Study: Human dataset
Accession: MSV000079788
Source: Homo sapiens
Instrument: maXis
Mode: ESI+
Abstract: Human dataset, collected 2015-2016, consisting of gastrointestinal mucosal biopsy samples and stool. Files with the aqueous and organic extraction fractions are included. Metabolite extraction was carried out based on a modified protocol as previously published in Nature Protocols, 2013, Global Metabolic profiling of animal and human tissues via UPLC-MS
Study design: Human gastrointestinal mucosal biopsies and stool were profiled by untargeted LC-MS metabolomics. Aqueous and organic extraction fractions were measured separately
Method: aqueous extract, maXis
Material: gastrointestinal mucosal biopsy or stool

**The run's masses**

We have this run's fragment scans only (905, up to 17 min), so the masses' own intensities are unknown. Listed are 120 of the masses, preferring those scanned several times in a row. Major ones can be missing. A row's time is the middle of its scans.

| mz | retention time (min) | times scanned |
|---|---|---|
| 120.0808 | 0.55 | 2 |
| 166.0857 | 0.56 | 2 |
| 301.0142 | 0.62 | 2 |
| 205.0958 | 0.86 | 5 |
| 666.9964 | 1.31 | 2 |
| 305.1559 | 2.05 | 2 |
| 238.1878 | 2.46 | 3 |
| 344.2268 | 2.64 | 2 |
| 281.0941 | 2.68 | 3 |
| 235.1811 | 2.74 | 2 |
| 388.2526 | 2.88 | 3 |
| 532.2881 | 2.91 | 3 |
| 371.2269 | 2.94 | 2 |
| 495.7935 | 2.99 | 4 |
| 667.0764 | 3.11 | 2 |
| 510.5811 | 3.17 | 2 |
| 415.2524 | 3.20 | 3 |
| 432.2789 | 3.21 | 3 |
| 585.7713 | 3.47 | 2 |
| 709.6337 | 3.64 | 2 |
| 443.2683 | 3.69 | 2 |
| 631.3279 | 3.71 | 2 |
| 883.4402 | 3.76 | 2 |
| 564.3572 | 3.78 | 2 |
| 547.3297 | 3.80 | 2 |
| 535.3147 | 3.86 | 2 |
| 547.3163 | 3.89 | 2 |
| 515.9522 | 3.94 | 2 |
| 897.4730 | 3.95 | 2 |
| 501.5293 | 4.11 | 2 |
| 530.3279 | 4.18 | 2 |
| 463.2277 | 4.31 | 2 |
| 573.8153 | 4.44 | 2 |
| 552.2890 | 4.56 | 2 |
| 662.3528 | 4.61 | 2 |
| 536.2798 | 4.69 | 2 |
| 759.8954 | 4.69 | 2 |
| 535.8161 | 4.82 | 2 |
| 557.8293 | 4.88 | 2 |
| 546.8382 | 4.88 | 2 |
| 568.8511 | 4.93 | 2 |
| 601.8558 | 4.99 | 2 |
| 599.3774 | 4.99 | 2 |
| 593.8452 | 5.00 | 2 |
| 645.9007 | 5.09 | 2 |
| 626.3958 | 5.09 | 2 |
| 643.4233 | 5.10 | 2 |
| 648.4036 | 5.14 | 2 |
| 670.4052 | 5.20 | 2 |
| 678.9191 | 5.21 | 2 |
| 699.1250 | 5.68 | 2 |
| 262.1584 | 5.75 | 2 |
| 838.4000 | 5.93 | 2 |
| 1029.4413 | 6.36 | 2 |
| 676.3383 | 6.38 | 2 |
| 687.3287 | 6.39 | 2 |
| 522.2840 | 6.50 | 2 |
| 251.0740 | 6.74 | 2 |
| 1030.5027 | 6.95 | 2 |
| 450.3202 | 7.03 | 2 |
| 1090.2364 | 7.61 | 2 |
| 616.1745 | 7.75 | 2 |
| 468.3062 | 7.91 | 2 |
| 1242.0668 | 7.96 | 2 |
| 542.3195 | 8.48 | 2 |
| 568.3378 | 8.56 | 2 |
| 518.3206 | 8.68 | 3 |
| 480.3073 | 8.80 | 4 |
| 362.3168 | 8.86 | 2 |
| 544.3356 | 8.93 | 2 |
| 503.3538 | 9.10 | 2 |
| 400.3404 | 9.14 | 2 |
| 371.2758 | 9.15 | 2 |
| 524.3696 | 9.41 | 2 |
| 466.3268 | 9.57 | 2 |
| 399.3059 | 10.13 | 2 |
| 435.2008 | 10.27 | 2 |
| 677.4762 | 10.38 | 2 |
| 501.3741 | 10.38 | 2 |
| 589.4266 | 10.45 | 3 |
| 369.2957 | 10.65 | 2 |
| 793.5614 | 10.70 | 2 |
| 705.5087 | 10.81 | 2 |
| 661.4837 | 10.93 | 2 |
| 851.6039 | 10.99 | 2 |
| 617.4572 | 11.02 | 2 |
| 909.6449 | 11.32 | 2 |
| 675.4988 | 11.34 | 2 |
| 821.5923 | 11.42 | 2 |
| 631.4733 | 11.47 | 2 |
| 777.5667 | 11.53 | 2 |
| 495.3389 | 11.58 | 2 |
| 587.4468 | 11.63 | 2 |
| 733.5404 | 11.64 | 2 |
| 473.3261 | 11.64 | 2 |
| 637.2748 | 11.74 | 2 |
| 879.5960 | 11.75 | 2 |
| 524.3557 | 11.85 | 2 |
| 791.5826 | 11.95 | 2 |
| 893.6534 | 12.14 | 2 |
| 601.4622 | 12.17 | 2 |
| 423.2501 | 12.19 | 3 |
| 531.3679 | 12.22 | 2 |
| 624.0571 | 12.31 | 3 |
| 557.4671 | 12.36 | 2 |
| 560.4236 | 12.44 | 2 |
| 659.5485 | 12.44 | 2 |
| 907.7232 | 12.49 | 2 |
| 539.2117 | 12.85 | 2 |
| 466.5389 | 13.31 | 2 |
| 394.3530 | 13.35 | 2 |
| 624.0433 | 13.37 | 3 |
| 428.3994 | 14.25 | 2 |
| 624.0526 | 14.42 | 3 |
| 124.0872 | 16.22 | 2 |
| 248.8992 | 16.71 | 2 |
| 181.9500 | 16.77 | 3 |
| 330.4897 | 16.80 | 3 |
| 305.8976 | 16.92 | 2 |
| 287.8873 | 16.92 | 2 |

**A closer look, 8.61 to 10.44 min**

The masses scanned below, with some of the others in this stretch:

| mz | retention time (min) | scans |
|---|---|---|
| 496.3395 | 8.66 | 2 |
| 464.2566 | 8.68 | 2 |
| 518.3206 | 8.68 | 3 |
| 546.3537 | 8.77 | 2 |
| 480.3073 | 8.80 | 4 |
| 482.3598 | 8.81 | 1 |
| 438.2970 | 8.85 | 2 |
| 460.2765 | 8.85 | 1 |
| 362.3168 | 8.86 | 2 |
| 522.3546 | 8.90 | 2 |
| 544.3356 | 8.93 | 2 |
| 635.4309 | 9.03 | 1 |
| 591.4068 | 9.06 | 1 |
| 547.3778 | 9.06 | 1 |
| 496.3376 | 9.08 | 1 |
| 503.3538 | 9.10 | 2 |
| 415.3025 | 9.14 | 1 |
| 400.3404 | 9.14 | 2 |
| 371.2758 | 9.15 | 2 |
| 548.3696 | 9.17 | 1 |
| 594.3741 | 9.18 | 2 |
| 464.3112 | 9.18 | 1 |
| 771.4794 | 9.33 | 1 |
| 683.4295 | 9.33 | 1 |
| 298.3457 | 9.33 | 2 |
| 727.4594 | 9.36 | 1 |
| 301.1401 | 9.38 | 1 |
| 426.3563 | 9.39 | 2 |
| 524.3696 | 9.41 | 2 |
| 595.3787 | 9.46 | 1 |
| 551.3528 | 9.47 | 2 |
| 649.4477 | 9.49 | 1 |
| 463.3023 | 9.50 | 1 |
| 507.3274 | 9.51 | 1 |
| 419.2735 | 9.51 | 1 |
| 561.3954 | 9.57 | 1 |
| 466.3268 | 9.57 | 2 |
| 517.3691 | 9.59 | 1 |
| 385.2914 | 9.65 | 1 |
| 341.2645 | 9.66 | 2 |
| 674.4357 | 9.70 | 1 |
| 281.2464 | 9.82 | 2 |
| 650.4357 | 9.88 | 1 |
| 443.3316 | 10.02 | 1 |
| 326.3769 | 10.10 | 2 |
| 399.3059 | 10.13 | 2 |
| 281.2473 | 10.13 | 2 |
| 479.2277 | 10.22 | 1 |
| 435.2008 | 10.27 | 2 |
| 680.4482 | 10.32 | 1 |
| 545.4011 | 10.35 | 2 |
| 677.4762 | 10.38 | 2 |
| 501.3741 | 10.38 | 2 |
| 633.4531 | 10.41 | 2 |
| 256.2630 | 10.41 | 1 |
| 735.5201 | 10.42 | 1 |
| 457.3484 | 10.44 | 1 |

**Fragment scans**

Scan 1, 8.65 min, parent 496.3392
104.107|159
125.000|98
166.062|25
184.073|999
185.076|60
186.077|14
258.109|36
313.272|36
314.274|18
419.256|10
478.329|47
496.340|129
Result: Fragments are those of a lysophosphatidylcholine. Mass fits LPC 16:0, C24H50NO7P, as [M+H]+. Branching and the place of the chain on the backbone are not determined.
Peak formulas, by exact mass: 104.107 = C5H14NO+ | 125.000 = C2H6O4P+ | 184.073 = C5H15NO4P+ | 478.329 = C24H49NO6P+ loss of H2O | 496.340 = C24H51NO7P+ (precursor)

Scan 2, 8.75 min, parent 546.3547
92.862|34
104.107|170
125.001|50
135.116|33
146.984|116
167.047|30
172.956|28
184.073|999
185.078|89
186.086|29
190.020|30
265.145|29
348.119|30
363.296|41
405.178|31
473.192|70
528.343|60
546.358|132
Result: Ion C28H53NO7P+, likely [M+H]+ of C28H52NO7P; structure open. Confidence 0.94. Class: Glycerophospholipids.
Peak formulas, by exact mass: 104.107 = C5H14NO+ | 146.984 = C4H4O4P+ | 184.073 = C5H15NO4P+ | 528.343 = C28H51NO6P+ loss of H2O | 546.358 = C28H53NO7P+ (precursor)

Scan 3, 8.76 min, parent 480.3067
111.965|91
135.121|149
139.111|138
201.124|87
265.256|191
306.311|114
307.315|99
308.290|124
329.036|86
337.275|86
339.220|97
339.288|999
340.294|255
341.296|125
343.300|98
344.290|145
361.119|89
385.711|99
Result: Tentative composition C23H47NO7P+. Confidence 0.80. Class: Glycerophospholipids.
Peak formulas, by exact mass: 139.111 = C9H15O+ | 337.275 = C21H37O3+ | 339.288 = C21H39O3+

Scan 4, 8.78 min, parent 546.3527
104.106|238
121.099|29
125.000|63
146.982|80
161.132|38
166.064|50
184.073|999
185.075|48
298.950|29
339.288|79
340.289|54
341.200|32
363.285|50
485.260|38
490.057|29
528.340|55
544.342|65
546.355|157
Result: Ion C28H53NO7P+, likely [M+H]+ of C28H52NO7P; structure open. Confidence 0.95. Class: Glycerophospholipids.
Peak formulas, by exact mass: 104.106 = C5H14NO+ | 125.000 = C2H6O4P+ | 146.982 = C4H4O4P+ | 166.064 = C12H8N+ | 184.073 = C5H15NO4P+ | 339.288 = C21H39O3+ | 363.285 = C23H39O3+ | 528.340 = C28H51NO6P+ loss of H2O | 546.355 = C28H53NO7P+ (precursor)

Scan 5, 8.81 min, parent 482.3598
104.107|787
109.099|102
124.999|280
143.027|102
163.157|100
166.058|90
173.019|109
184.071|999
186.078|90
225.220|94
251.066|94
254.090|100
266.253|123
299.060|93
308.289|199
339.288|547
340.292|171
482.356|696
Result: Probably LPC O-16:0, C24H52NO6P, as [M+H]+. This scan alone may not settle the call. Confidence 0.70.
Peak formulas, by exact mass: 104.107 = C5H14NO+ | 124.999 = C2H6O4P+ | 173.019 = C3H10O6P+ | 184.071 = C5H15NO4P+ | 225.220 = C15H29O+ | 339.288 = C21H39O3+ | 482.356 = C24H53NO6P+ (precursor)

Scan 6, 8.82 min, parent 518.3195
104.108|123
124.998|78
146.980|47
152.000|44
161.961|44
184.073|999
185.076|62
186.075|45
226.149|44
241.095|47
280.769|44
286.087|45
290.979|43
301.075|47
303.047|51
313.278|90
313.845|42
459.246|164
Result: Appears at about the same time as scan 1, and together they fit one molecule, C24H50NO7P, as [M+H]+ there and [M+Na]+ here. That would make the ion C24H50NNaO7P+.
Peak formulas, by exact mass: 104.108 = C5H14NO+ | 146.980 = C2H5NaO4P+ | 241.095 = C10H19NaO3P+ | 459.246 = C21H41NaO7P+ loss of C3H9N

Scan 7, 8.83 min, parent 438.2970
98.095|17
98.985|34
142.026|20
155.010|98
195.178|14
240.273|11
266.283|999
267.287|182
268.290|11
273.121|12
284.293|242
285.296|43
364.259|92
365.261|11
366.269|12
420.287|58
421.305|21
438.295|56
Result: C21H44NO6P, seen as [M+H]+: LPE O-16:1. The chain is known only by its carbons and double bonds. Compound class: ether lysophosphatidylethanolamine.
Peak formulas, by exact mass: 98.095 = C6H12N+ | 98.985 = H4O4P+ | 142.026 = C2H9NO4P+ | 155.010 = C3H8O5P+ | 266.283 = C18H36N+ | 284.293 = C18H38NO+ | 364.259 = C18H39NO4P+ loss of C3H6O2 | 420.287 = C21H43NO5P+ loss of H2O | 438.295 = C21H45NO6P+ (precursor)

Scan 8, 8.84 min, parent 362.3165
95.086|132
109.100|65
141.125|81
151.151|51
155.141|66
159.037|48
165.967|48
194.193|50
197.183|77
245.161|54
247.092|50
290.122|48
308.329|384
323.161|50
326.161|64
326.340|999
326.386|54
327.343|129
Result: Tentative composition C21H45ClNO+. Confidence 0.52.
Peak formulas, by exact mass: 95.086 = C7H11+ | 109.100 = C8H13+ | 155.141 = C10H19O+ | 308.329 = C21H42N+ | 326.340 = C21H44NO+ loss of HCl
Chance of each structure for C21H44ClNO [M+H]+: 18-(chloroamino)-4,6,9-trimethyloctadecan-1-ol, CC(CCCCCCCCCNCl)CCC(C)CC(C)CCCO 5% | 6-chloro-4-(diethylamino)heptadecan-2-ol, CCCCCCCCCCCC(Cl)CC(CC(C)O)N(CC)CC 4% | 6-chloro-4-(dimethylamino)nonadecan-2-ol, CCCCCCCCCCCCCC(Cl)CC(CC(C)O)N(C)C 3% | other 88%

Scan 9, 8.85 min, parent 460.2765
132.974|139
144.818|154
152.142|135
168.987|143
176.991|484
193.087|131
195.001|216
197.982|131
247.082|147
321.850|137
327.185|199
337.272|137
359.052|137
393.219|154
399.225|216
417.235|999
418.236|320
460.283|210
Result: Appears at about the same time as scan 7, and together they fit one molecule, C21H44NO6P, as [M+H]+ there and [M+Na]+ here. Tentatively the lipid LPE O-16:1 (C21H44NO6P, [M+Na]+).

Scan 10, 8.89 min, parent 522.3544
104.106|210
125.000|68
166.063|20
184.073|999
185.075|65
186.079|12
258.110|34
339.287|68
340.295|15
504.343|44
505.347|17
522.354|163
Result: [M+H]+ of LPC 18:1, C26H52NO7P (rule-based lipid annotation).
Peak formulas, by exact mass: 104.106 = C5H14NO+ | 125.000 = C2H6O4P+ | 184.073 = C5H15NO4P+ | 339.287 = C21H39O3+ | 504.343 = C26H51NO6P+ loss of H2O | 522.354 = C26H53NO7P+ (precursor)

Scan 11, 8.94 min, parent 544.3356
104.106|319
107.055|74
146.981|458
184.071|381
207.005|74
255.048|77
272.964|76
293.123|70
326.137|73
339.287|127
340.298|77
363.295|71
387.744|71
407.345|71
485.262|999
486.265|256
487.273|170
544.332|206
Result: Appears at about the same time as scan 10, and together they fit one molecule, C26H52NO7P, as [M+H]+ there and [M+Na]+ here. So this ion is probably C26H52NNaO7P+.
Peak formulas, by exact mass: 104.106 = C5H14NO+ | 146.981 = C2H5NaO4P+ | 326.137 = C12H25NO7P+ | 407.345 = C24H48NaO3+ | 485.262 = C23H43NaO7P+ loss of C3H9N | 487.273 = C23H45NaO7P+ loss of C3H7N | 544.332 = C26H52NNaO7P+ (precursor)

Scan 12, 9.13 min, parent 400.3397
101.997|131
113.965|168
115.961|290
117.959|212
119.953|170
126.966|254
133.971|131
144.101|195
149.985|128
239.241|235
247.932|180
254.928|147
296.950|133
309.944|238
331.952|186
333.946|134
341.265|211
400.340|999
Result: Tentative composition C23H46NO4+. Much of the strong signal is not assigned to this ion.

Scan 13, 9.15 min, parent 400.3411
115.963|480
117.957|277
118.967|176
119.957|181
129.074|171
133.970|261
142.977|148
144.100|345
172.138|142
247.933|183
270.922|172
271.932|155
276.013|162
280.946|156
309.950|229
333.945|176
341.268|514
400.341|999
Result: Composition C23H46NO4+; not identified further. Much of the strong signal is not assigned to this ion.

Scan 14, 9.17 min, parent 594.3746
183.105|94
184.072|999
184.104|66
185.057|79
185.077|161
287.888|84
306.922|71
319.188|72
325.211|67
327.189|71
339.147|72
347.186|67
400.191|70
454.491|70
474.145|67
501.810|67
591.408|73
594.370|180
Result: Tentative composition C29H57NO9P+. Confidence 0.87. Class: Glycerophospholipids.
Peak formulas, by exact mass: 184.072 = C5H15NO4P+ | 319.188 = C19H27O4+ | 325.211 = C15H34O5P+ | 327.189 = C14H32O6P+ | 594.370 = C29H57NO9P+ (precursor)

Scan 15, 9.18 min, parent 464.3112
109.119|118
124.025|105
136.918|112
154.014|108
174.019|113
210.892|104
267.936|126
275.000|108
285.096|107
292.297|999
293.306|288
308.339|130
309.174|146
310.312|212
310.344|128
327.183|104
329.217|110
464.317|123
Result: Composition C23H47NO6P+; not identified further. This scan alone may not settle the call. Confidence 0.97.
Peak formulas, by exact mass: 292.297 = C20H38N+ | 310.312 = C20H40NO+ | 310.344 = C21H44N+ | 464.317 = C23H47NO6P+ (precursor)

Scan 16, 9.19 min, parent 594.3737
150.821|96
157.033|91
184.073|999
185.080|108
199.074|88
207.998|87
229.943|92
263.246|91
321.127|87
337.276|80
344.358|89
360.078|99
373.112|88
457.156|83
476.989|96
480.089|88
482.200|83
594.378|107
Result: Tentative composition C29H57NO9P+. Confidence 0.52.
Peak formulas, by exact mass: 184.073 = C5H15NO4P+ | 185.080 = C9H13O4+ | 199.074 = C13H11O2+ | 207.998 = C5H7NO6P+

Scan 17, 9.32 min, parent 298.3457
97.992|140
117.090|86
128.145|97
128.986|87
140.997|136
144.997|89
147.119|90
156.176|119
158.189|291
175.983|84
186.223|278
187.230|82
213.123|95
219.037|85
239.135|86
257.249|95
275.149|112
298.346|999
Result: Tentative composition C20H44N+.

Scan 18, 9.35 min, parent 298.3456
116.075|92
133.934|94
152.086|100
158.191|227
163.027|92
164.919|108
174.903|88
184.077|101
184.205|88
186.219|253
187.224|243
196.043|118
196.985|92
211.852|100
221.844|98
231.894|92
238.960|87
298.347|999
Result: By mass alone: 158.191 C10H24N+. No formula scored well. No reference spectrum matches.

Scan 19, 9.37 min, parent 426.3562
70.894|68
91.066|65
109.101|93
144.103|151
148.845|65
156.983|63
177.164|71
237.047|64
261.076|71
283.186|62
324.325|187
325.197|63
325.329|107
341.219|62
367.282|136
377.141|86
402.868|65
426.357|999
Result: Tentative composition C25H48NO4+.

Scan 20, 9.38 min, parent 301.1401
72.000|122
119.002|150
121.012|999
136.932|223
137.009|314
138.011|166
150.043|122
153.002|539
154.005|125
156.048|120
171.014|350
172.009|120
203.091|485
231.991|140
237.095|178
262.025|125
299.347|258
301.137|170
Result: Ranked ion formulas (unconfirmed): C11H26O7P+, score 0.21. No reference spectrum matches.

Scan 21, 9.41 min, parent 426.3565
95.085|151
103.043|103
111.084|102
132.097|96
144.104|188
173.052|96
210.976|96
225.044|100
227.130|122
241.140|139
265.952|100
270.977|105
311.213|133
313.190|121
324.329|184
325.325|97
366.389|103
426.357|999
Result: Composition C25H48NO4+; not identified further. This scan alone may not settle the call.

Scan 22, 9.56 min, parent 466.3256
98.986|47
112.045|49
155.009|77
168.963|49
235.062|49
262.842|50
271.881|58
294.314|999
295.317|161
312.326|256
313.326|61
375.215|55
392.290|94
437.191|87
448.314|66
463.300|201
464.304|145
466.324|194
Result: Tentatively the lipid LPE O-18:1 (C23H48NO6P, [M+H]+). Confidence 0.69.
Peak formulas, by exact mass: 155.009 = C3H8O5P+ | 294.314 = C20H40N+ | 312.326 = C20H42NO+ | 392.290 = C20H43NO4P+ loss of C3H6O2 | 448.314 = C23H47NO5P+ loss of H2O | 466.324 = C23H49NO6P+ (precursor)

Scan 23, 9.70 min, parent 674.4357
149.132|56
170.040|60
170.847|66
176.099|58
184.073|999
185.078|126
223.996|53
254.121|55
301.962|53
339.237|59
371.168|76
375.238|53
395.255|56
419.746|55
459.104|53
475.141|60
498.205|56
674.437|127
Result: Probably PS 29:1, C35H66NO10P, as [M+H-H2O]+. Confidence 0.76.
Peak formulas, by exact mass: 149.132 = C11H17+ | 184.073 = C5H15NO4P+ | 395.255 = C19H40O6P+ | 674.437 = C35H65NO9P+ (precursor)

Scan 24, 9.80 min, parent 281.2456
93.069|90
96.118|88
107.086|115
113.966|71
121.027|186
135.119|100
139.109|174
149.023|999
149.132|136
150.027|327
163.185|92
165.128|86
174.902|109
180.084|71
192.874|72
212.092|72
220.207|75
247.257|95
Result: Tentative composition C18H33O2+. This scan alone may not settle the call. Much of the strong signal is not assigned to this ion.

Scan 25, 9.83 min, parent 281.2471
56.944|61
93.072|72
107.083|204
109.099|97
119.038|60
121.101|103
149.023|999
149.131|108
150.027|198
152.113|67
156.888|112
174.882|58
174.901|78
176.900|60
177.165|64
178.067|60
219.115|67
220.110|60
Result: Tentative composition C18H33O2+. Much of the strong signal is not assigned to this ion.

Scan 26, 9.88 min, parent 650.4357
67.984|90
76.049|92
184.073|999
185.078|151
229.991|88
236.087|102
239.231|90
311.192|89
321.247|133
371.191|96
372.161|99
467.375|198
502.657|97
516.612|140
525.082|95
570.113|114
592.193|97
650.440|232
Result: Tentatively the lipid PC 25:1;O (C33H64NO9P, [M+H]+). Confidence 0.66.

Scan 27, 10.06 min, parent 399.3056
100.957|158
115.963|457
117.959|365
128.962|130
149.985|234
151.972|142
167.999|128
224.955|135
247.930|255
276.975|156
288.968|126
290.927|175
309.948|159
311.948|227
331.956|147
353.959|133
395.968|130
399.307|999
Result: Tentative composition C21H44NaO5+. This ion alone may not settle the call. Much of the strong signal is not assigned to this ion.

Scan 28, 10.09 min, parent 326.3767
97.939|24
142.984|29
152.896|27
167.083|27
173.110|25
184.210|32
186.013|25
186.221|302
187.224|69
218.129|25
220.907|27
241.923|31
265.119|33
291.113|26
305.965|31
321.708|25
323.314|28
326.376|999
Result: Tentatively Didecyl-dimethylammonium, CCCCCCCCCC[N+](C)(C)CCCCCCCCCC or a related isomer (C22H48N, [M]+). Confidence 0.58. Class: Organonitrogen compounds.
Peak formulas, by exact mass: 186.221 = C12H28N+ | 326.376 = C22H48N+ (precursor)

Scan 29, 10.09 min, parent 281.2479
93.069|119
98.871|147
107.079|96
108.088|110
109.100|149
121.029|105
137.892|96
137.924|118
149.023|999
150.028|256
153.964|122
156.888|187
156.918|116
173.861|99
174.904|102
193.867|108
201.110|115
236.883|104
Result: Tentative composition C18H33O2+. This scan alone may not settle the call. Much of the strong signal is not assigned to this ion.

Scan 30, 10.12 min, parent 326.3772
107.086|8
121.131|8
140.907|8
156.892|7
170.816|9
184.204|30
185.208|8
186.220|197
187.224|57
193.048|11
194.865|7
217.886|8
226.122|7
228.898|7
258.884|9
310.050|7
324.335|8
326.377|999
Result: Tentatively Didecyl-dimethylammonium, CCCCCCCCCC[N+](C)(C)CCCCCCCCCC or a related isomer (C22H48N, [M]+). Confidence 0.58. Class: Organonitrogen compounds.
Peak formulas, by exact mass: 184.204 = C12H26N+ | 186.220 = C12H28N+ | 326.377 = C22H48N+ (precursor)

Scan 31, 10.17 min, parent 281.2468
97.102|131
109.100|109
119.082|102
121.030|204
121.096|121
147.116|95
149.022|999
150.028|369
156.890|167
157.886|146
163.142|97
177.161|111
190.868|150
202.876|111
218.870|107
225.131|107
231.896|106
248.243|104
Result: Tentative composition C18H33O2+. Much of the strong signal is not assigned to this ion.

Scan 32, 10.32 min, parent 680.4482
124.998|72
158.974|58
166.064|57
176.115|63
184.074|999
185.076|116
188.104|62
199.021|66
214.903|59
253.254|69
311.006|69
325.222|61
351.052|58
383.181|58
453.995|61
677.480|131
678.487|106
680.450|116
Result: Tentative composition C34H67NO10P+. Confidence 0.76. Class: Glycerophospholipids.
Peak formulas, by exact mass: 124.998 = C2H6O4P+ | 166.064 = C12H8N+ | 325.222 = C15H33O7+ | 383.181 = C16H32O8P+ | 680.450 = C34H67NO10P+ (precursor)

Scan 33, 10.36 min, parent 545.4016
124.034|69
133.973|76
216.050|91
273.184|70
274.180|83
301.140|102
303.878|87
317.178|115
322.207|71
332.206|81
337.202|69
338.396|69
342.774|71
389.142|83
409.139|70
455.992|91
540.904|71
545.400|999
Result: Tentative composition C28H58NaO8+. This ion alone may not settle the call.

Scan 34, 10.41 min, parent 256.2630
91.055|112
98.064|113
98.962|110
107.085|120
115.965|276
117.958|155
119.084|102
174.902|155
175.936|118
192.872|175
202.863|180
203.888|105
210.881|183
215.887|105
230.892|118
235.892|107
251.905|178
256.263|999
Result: Tentative composition C16H34NO+. This scan alone may not settle the call. Much of the strong signal is not assigned to this ion.

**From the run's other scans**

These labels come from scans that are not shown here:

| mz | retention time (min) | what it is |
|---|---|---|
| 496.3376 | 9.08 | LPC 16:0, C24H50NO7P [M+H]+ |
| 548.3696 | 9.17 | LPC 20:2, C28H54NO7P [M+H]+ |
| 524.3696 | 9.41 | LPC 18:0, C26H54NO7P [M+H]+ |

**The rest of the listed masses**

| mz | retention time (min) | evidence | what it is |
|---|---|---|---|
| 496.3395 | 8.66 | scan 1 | LPC 16:0, C24H50NO7P [M+H]+ |
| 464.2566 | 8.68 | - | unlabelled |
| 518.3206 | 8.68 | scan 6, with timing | probably [M+Na]+ of the molecule that gives 496.3395 (LPC 16:0) |
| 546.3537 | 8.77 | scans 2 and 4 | probably C28H52NO7P [M+H]+ |
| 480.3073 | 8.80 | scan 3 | tentatively C23H47NO7P+ |
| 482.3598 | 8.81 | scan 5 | likely LPC O-16:0, C24H52NO6P [M+H]+ |
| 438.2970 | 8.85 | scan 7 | putatively LPE O-16:1, C21H44NO6P [M+H]+ |
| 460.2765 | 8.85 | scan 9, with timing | probably [M+Na]+ of the molecule that gives 438.2970 (putatively LPE O-16:1) |
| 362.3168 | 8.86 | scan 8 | tentatively C21H45ClNO+ |
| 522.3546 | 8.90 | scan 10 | LPC 18:1, C26H52NO7P [M+H]+ |
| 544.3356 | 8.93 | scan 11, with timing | probably [M+Na]+ of the molecule that gives 522.3546 (LPC 18:1) |
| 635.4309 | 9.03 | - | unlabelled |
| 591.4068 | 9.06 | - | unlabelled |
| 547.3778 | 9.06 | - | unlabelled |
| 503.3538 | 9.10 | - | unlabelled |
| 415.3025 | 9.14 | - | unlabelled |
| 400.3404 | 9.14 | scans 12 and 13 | tentatively C23H46NO4+ (the spectrum may be mixed) |
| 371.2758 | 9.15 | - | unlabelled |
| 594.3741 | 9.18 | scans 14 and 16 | tentatively C29H57NO9P+ |
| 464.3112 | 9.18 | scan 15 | probably C23H47NO6P+ |
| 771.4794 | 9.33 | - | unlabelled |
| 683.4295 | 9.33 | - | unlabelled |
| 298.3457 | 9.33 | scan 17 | tentatively C20H44N+ |
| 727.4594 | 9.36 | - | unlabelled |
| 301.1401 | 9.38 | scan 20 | unlabelled |
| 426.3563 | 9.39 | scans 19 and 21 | tentatively C25H48NO4+ |
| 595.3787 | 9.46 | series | probably an ethoxylated polymer, in a series 44.026 Da apart in neutral mass |
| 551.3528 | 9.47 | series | probably an ethoxylated polymer, in a series 44.026 Da apart in neutral mass |
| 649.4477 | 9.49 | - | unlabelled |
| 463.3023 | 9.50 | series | probably an ethoxylated polymer, in a series 44.026 Da apart in neutral mass |
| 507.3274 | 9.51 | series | probably an ethoxylated polymer, in a series 44.026 Da apart in neutral mass |
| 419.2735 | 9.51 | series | probably an ethoxylated polymer, in a series 44.026 Da apart in neutral mass |
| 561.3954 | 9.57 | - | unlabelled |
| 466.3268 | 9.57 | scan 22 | tentatively LPE O-18:1, C23H48NO6P [M+H]+ |
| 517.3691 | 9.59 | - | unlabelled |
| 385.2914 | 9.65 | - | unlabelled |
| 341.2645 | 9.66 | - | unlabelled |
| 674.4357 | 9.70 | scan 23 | likely PS 29:1, C35H66NO10P [M+H-H2O]+ |
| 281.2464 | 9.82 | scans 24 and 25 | tentatively C18H33O2+ (the spectrum may be mixed) |
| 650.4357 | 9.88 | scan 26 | tentatively PC 25:1;O, C33H64NO9P [M+H]+ |
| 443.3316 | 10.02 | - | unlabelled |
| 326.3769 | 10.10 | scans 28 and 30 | tentatively Didecyl-dimethylammonium or an isomer, C22H48N [M]+, usually a lab contaminant |
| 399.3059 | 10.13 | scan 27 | tentatively C21H44NaO5+ (the spectrum may be mixed) |
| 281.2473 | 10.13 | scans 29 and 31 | tentatively C18H33O2+ (the spectrum may be mixed) |
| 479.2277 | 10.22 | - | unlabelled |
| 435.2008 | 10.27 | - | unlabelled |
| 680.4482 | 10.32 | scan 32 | tentatively C34H67NO10P+ |
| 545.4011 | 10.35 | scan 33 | tentatively C28H58NaO8+, in a PEG-type series, so probably a contaminant |
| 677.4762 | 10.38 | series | probably an ethoxylated polymer, in a series 44.026 Da apart in neutral mass |
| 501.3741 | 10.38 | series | probably an ethoxylated polymer, in a series 44.026 Da apart in neutral mass |
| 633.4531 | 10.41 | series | probably an ethoxylated polymer, in a series 44.026 Da apart in neutral mass |
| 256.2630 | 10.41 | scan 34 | tentatively C16H34NO+ (the spectrum may be mixed) |
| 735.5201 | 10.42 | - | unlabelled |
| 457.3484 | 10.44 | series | probably an ethoxylated polymer, in a series 44.026 Da apart in neutral mass |

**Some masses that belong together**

- At 8.66 min, 2 masses probably come from one molecule, LPC 16:0 (C24H50NO7P): 496.3395 [M+H]+ and 518.3206 [M+Na]+.
- At 8.85 min, 2 masses probably come from one molecule, putatively LPE O-16:1 (C21H44NO6P): 438.2970 [M+H]+ and 460.2765 [M+Na]+.
- At 8.90 min, 2 masses probably come from one molecule, LPC 18:1 (C26H52NO7P): 522.3546 [M+H]+ and 544.3356 [M+Na]+.